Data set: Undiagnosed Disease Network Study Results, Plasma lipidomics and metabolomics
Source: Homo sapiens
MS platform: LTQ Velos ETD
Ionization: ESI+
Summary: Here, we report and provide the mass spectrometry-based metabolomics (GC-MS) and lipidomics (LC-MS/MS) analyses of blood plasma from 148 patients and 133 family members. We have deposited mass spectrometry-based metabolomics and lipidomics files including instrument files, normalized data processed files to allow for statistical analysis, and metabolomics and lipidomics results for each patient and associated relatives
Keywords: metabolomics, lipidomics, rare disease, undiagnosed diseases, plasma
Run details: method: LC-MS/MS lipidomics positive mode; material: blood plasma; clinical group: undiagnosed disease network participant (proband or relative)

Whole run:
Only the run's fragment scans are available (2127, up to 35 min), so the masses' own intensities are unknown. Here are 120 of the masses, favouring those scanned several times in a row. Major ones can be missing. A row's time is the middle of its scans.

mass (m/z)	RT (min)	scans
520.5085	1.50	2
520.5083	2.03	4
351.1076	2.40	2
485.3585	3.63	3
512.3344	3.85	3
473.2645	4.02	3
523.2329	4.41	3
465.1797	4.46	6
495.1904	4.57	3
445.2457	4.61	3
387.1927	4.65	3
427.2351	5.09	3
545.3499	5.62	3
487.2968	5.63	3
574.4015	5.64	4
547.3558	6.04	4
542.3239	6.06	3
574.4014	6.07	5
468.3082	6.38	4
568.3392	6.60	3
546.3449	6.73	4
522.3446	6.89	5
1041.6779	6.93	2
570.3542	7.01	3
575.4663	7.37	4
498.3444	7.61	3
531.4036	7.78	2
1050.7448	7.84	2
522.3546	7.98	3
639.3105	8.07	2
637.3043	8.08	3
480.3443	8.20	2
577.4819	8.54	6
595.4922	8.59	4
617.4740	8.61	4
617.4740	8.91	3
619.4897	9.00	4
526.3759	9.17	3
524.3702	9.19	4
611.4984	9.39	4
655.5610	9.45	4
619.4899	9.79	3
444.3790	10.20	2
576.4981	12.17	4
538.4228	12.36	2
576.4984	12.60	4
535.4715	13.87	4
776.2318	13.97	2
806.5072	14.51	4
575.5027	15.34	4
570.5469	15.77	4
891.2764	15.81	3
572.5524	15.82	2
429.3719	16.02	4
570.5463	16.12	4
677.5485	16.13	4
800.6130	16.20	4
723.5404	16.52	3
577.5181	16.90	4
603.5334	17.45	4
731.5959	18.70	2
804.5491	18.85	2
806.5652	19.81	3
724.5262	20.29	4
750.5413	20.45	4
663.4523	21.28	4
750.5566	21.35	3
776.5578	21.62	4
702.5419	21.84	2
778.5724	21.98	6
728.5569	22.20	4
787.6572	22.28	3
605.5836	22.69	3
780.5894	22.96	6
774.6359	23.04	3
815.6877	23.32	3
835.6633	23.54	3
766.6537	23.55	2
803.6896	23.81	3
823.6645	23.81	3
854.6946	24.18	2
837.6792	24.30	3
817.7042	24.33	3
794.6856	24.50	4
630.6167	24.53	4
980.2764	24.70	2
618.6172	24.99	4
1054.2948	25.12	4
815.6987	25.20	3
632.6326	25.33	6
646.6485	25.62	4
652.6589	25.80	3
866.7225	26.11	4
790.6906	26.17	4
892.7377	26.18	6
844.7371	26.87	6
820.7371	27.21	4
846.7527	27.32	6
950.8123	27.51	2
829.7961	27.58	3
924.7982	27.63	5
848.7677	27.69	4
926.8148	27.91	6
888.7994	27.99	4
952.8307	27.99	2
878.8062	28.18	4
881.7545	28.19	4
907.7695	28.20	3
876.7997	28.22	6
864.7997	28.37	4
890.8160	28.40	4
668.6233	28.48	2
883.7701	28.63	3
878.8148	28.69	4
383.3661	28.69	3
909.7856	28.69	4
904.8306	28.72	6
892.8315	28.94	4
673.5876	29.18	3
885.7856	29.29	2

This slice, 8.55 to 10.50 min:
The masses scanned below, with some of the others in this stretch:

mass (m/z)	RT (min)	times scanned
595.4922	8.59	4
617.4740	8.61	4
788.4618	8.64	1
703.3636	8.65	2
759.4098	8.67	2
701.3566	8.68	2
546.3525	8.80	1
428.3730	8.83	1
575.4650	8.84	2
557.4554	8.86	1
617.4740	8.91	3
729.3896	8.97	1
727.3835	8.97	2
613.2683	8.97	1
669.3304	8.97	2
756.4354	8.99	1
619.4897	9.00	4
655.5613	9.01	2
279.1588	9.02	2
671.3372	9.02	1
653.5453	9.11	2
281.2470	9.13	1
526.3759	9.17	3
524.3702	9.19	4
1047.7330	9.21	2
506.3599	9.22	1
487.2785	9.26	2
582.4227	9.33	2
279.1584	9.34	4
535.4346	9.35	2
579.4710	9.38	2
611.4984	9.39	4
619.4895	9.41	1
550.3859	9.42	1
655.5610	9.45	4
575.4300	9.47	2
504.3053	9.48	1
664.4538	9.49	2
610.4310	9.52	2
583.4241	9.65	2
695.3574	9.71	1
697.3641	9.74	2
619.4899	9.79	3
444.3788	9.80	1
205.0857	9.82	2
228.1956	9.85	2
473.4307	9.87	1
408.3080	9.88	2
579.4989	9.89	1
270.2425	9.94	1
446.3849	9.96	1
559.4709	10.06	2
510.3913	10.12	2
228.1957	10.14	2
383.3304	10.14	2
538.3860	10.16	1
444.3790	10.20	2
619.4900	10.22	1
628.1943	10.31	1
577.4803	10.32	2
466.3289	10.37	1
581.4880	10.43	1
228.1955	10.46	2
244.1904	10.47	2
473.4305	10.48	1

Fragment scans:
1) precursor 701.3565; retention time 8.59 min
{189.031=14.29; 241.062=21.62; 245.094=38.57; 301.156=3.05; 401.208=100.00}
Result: Best ion formula, uncertain: C35H59O10P2+. Estimated probability 0.75.
Peak assignments:
  401.208 = C20H34O6P+
  245.094 = C11H18O4P+
  241.062 = C11H14O4P+
  189.031 = C7H10O4P+

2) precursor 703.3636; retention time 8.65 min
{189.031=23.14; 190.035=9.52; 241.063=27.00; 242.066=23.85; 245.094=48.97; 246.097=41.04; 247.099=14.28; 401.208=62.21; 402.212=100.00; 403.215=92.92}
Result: Best ion formula, uncertain: C35H59O10P2+. What was isolated is the M+2 isotope of that ion. Estimated probability 0.68.

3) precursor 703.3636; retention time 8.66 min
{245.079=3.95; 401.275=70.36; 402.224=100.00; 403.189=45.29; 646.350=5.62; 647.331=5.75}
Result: Best ion formula, uncertain: C35H59O10P2+. What was isolated is the M+2 isotope of that ion.

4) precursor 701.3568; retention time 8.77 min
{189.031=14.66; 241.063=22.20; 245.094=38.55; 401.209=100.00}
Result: Best ion formula, uncertain: C35H59O10P2+. Estimated probability 0.75.
Peak assignments:
  401.209 = C20H34O6P+
  245.094 = C11H18O4P+
  241.063 = C11H14O4P+
  189.031 = C7H10O4P+

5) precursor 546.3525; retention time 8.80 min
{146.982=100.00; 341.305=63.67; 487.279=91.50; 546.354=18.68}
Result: Likely the lipid LPC 18:0 (C26H54NO7P, [M+Na]+). Estimated probability 0.74.
Peak assignments:
  546.354 = precursor
  487.279 = C23H45NaO7P+ (loss of C3H9N)
  341.305 = C21H41O3+
  146.982 = C2H5NaO4P+

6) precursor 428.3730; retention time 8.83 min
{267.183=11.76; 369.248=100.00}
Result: Best ion formula, uncertain: C25H50NO4+. Some main peaks are unassigned, so the spectrum may be mixed.

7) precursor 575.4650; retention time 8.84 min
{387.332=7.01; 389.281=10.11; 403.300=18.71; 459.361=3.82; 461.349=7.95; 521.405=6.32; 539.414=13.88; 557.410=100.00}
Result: The ion is C36H63O5+. A better scan would help confirm this. Some main peaks are unassigned, so the spectrum may be mixed.

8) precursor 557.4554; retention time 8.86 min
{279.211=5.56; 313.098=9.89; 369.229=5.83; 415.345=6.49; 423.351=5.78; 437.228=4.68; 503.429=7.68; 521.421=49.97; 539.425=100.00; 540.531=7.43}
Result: Best ion formula, uncertain: C36H61O4+. Another ion of the same compound would help confirm this.

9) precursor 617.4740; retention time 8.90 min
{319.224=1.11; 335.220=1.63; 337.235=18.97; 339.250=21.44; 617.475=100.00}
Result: Best ion formula, uncertain: C36H66NaO6+. Estimated probability 0.68.
Peak assignments:
  617.475 = precursor
  339.250 = C18H36NaO4+
  337.235 = C18H34NaO4+
  335.220 = C18H32NaO4+
  319.224 = C18H32NaO3+

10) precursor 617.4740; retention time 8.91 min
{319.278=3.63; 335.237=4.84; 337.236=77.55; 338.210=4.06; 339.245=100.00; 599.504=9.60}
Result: Best ion formula, uncertain: C36H66NaO6+.

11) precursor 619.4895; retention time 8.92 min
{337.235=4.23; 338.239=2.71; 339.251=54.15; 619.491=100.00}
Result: Best ion formula, uncertain: C36H68NaO6+. Estimated probability 0.61.
Peak assignments:
  619.491 = precursor
  339.251 = C18H36NaO4+
  337.235 = C18H34NaO4+

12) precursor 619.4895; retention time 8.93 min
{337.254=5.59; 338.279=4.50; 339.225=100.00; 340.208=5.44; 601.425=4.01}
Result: Best ion formula, uncertain: C36H68NaO6+. A better scan would help confirm this.

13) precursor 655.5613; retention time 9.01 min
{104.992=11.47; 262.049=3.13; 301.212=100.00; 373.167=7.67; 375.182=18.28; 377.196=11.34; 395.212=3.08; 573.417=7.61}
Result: Best ion formula, uncertain: C38H75N2O6+. A better scan would help confirm this. Estimated probability 0.78.
Peak assignments:
  301.212 = C15H29N2O4+

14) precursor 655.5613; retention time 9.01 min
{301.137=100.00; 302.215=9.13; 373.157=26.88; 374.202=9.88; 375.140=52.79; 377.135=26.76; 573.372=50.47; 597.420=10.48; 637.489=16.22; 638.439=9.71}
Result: Best ion formula, uncertain: C38H75N2O6+. A better scan would help confirm this.

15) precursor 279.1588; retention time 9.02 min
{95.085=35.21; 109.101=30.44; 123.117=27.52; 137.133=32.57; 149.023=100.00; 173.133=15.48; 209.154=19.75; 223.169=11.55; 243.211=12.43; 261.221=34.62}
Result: Likely formula C16H22O4 ([M+H]+, ion C16H23O4+). Estimated probability 0.97. Class: Benzene and substituted derivatives.
Peak assignments:
  223.169 = C14H23O2+ (loss of C2O2)
  209.154 = C13H21O2+ (loss of C3H2O2)
  173.133 = C13H17+
  149.023 = C8H5O3+
  137.133 = C10H17+
  123.117 = C9H15+
  109.101 = C8H13+
  95.085 = C7H11+

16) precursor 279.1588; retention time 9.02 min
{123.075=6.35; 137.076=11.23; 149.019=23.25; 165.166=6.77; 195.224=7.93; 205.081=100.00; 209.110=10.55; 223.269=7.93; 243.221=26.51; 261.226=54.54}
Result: Best ion formula, uncertain: C16H23O4+. Some main peaks are unassigned, so the spectrum may be mixed.

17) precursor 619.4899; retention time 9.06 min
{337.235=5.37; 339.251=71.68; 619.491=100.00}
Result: Best ion formula, uncertain: C36H68NaO6+. A better scan would help confirm this. Estimated probability 0.85.
Peak assignments:
  619.491 = precursor
  339.251 = C18H36NaO4+
  337.235 = C18H34NaO4+

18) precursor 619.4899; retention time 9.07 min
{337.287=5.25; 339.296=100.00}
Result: Best ion formula, uncertain: C36H68NaO6+. A better scan would help confirm this. Some main peaks are unassigned, so the spectrum may be mixed.

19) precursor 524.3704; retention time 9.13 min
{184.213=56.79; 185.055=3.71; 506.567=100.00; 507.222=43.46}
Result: Best ion formula, uncertain: C26H55NO7P+. Some main peaks are unassigned, so the spectrum may be mixed.

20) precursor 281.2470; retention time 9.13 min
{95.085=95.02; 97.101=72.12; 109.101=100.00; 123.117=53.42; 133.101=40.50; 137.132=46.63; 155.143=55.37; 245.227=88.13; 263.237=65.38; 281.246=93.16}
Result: The ion is C18H33O2+. Estimated probability 1.00. Class: Fatty Acyls.
Peak assignments:
  281.246 = precursor
  263.237 = C18H31O+ (loss of H2O)
  245.227 = C18H29+ (loss of 2 H2O)
  155.143 = C10H19O+
  137.132 = C10H17+
  133.101 = C10H13+
  123.117 = C9H15+
  109.101 = C8H13+
  97.101 = C7H13+
  95.085 = C7H11+

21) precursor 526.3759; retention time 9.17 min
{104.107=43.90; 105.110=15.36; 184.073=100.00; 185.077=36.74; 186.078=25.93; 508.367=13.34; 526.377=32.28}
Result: Best ion formula, uncertain: C26H55NO7P+. What was isolated is the M+2 isotope of that ion. Estimated probability 0.75.

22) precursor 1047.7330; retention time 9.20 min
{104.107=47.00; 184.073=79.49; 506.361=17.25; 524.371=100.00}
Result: The ion is C52H109N2O14P2+. Estimated probability 0.99. Class: Glycerophospholipids.
Peak assignments:
  506.361 = C26H53NO6P+
  184.073 = C5H15NO4P+
  104.107 = C5H14NO+

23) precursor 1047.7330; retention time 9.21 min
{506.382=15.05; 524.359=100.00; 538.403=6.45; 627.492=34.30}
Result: The ion is C52H109N2O14P2+. A better scan would help confirm this. Some main peaks are unassigned, so the spectrum may be mixed.

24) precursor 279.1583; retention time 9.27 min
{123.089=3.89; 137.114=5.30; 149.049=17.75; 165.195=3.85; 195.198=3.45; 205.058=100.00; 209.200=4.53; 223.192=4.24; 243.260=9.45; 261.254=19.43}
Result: The ion is C16H23O4+. A better scan would help confirm this. Some main peaks are unassigned, so the spectrum may be mixed.

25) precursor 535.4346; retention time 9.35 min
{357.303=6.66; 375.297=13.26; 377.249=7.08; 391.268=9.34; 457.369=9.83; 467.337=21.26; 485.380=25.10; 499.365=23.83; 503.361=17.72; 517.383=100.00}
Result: Best ion formula, uncertain: C33H59O5+. A better scan would help confirm this. Some main peaks are unassigned, so the spectrum may be mixed.

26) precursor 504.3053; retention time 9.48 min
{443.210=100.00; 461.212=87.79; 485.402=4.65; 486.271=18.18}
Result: Best ion formula, uncertain: C23H48NNaO7P+. A better scan would help confirm this. Some main peaks are unassigned, so the spectrum may be mixed.

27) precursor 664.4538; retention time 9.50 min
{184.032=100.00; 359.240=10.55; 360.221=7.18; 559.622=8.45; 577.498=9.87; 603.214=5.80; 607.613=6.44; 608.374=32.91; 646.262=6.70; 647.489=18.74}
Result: Best ion formula, uncertain: C34H67NO9P+. A better scan would help confirm this.

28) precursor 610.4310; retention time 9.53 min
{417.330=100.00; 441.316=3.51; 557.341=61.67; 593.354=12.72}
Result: The ion is C34H60NO8+. A better scan would help confirm this.

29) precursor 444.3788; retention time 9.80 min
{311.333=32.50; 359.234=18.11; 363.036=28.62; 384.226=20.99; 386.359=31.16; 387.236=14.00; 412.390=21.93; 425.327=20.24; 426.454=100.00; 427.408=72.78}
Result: Reads as siloxane background ion. A better scan would help confirm this. Estimated probability 0.93.

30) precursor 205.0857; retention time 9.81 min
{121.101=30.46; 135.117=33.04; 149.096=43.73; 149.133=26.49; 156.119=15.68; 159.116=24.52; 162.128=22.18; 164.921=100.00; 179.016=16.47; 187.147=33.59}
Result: Best ion formula, uncertain: C12H13O3+. A better scan would help confirm this.

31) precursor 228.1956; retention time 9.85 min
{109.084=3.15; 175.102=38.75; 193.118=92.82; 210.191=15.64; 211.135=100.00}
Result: Best ion formula, uncertain: C13H26NO2+. Some main peaks are unassigned, so the spectrum may be mixed.

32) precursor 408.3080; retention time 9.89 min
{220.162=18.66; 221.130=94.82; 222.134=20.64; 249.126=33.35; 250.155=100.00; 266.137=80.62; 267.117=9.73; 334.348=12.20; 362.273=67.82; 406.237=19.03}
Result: Best ion formula, uncertain: C22H43NNaO4+. Another ion of the same compound would help confirm this.

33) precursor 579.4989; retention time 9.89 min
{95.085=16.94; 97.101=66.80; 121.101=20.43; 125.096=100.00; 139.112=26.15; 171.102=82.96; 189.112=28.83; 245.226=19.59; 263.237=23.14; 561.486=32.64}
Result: Ranked ion formulas (unconfirmed): C36H67O5+, score 0.89. If C36H67O5+: fragments: 561.486 C36H65O4+, 263.237 C18H31O+, 245.226 C18H29+, 189.112 C9H17O4+, 171.102 C9H15O3+, 139.112 C9H15O+, 125.096 C8H13O+, 121.101 C9H13+, 97.101 C7H13+, 95.085 C7H11+.

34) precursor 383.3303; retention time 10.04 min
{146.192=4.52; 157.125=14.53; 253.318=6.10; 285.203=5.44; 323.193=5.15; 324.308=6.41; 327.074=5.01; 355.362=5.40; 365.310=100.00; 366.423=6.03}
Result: Best ion formula, uncertain: C27H43O+. A better scan would help confirm this.

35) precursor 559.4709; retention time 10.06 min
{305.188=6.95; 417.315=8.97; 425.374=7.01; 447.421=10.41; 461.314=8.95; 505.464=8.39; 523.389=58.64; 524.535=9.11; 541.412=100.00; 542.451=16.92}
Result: The ion is C36H63O4+. A better scan would help confirm this. Some main peaks are unassigned, so the spectrum may be mixed.

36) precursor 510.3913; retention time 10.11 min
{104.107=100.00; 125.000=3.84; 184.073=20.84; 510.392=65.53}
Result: Likely the lipid LPC O-18:0 (C26H56NO6P, [M+H]+). Estimated probability 0.75.
Peak assignments:
  510.392 = precursor
  184.073 = C5H15NO4P+
  104.107 = C5H14NO+

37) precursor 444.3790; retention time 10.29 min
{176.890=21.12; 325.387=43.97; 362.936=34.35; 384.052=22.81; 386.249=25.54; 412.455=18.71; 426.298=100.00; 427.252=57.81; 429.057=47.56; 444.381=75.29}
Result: Reads as siloxane background ion. A better scan would help confirm this. Estimated probability 0.93.

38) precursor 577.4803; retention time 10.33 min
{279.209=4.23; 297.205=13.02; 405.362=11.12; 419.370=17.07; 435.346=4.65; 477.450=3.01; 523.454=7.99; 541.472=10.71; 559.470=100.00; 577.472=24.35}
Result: Best ion formula, uncertain: C36H65O5+. A better scan would help confirm this. Estimated probability 0.87.
Peak assignments:
  559.470 = C36H63O4+ (loss of H2O)
  435.346 = C27H47O4+

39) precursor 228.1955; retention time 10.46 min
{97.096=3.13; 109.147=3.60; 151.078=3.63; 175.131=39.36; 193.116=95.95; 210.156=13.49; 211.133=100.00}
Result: Best ion formula, uncertain: C13H26NO2+. A better scan would help confirm this. Some main peaks are unassigned, so the spectrum may be mixed.

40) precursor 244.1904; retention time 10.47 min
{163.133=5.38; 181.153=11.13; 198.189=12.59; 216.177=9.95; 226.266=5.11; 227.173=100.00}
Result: Best ion formula, uncertain: C13H26NO3+. A better scan would help confirm this. Some main peaks are unassigned, so the spectrum may be mixed.

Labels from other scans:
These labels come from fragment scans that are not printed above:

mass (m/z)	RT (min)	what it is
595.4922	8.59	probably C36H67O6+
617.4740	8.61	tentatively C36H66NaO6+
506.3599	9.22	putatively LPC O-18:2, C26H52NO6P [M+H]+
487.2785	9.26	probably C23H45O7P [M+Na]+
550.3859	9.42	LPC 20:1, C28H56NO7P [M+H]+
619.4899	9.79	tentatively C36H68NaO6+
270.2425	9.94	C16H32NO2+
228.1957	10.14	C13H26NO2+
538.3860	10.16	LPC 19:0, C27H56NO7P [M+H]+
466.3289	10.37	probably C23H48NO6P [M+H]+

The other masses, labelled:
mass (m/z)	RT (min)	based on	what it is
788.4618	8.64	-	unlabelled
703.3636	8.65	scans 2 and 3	perhaps an isotope peak of C35H59O10P2+
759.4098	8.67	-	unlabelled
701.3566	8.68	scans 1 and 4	tentatively C35H59O10P2+
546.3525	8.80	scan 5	likely LPC 18:0, C26H54NO7P [M+Na]+
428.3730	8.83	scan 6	tentatively C25H50NO4+ (the spectrum may be mixed)
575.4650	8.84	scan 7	probably C36H63O5+ (the spectrum may be mixed)
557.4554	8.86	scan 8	tentatively C36H61O4+
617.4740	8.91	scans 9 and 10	tentatively C36H66NaO6+
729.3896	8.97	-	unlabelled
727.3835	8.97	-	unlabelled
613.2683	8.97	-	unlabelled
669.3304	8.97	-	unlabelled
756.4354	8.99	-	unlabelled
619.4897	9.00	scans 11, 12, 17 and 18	tentatively C36H68NaO6+
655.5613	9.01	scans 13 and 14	tentatively C38H75N2O6+
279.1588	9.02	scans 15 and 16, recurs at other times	probably C16H22O4 [M+H]+ (perhaps background, or a peak's tail)
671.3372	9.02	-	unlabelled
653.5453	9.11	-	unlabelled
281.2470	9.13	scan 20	C18H33O2+
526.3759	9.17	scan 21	perhaps an isotope peak of C26H55NO7P+
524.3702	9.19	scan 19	tentatively C26H55NO7P+ (the spectrum may be mixed)
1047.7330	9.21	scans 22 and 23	C52H109N2O14P2+
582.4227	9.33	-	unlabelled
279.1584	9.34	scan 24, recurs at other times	probably C16H23O4+ (the spectrum may be mixed) (perhaps background, or a peak's tail)
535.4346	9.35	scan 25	tentatively C33H59O5+ (the spectrum may be mixed)
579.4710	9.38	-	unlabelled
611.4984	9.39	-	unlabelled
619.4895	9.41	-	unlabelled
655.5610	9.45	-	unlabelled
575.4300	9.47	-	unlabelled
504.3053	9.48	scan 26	tentatively C23H48NNaO7P+ (the spectrum may be mixed)
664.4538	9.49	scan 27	tentatively C34H67NO9P+
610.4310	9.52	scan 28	probably C34H60NO8+
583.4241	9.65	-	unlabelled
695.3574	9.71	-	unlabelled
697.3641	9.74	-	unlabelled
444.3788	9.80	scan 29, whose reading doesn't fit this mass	unlabelled
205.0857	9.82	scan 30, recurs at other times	tentatively C12H13O3+ (perhaps background, or a peak's tail)
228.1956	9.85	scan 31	tentatively C13H26NO2+ (the spectrum may be mixed)
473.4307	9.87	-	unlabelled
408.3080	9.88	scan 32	tentatively C22H43NNaO4+
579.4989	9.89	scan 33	unlabelled
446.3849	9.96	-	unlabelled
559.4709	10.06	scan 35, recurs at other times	probably C36H63O4+ (the spectrum may be mixed) (perhaps background, or a peak's tail)
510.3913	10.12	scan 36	likely LPC O-18:0, C26H56NO6P [M+H]+
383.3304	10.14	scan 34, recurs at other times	tentatively C27H43O+ (perhaps background, or a peak's tail)
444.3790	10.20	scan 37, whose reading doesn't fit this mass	unlabelled
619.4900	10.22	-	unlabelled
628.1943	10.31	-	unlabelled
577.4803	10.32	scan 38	tentatively C36H65O5+
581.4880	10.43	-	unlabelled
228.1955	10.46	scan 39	tentatively C13H26NO2+ (the spectrum may be mixed)
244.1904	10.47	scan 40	tentatively C13H26NO3+ (the spectrum may be mixed)
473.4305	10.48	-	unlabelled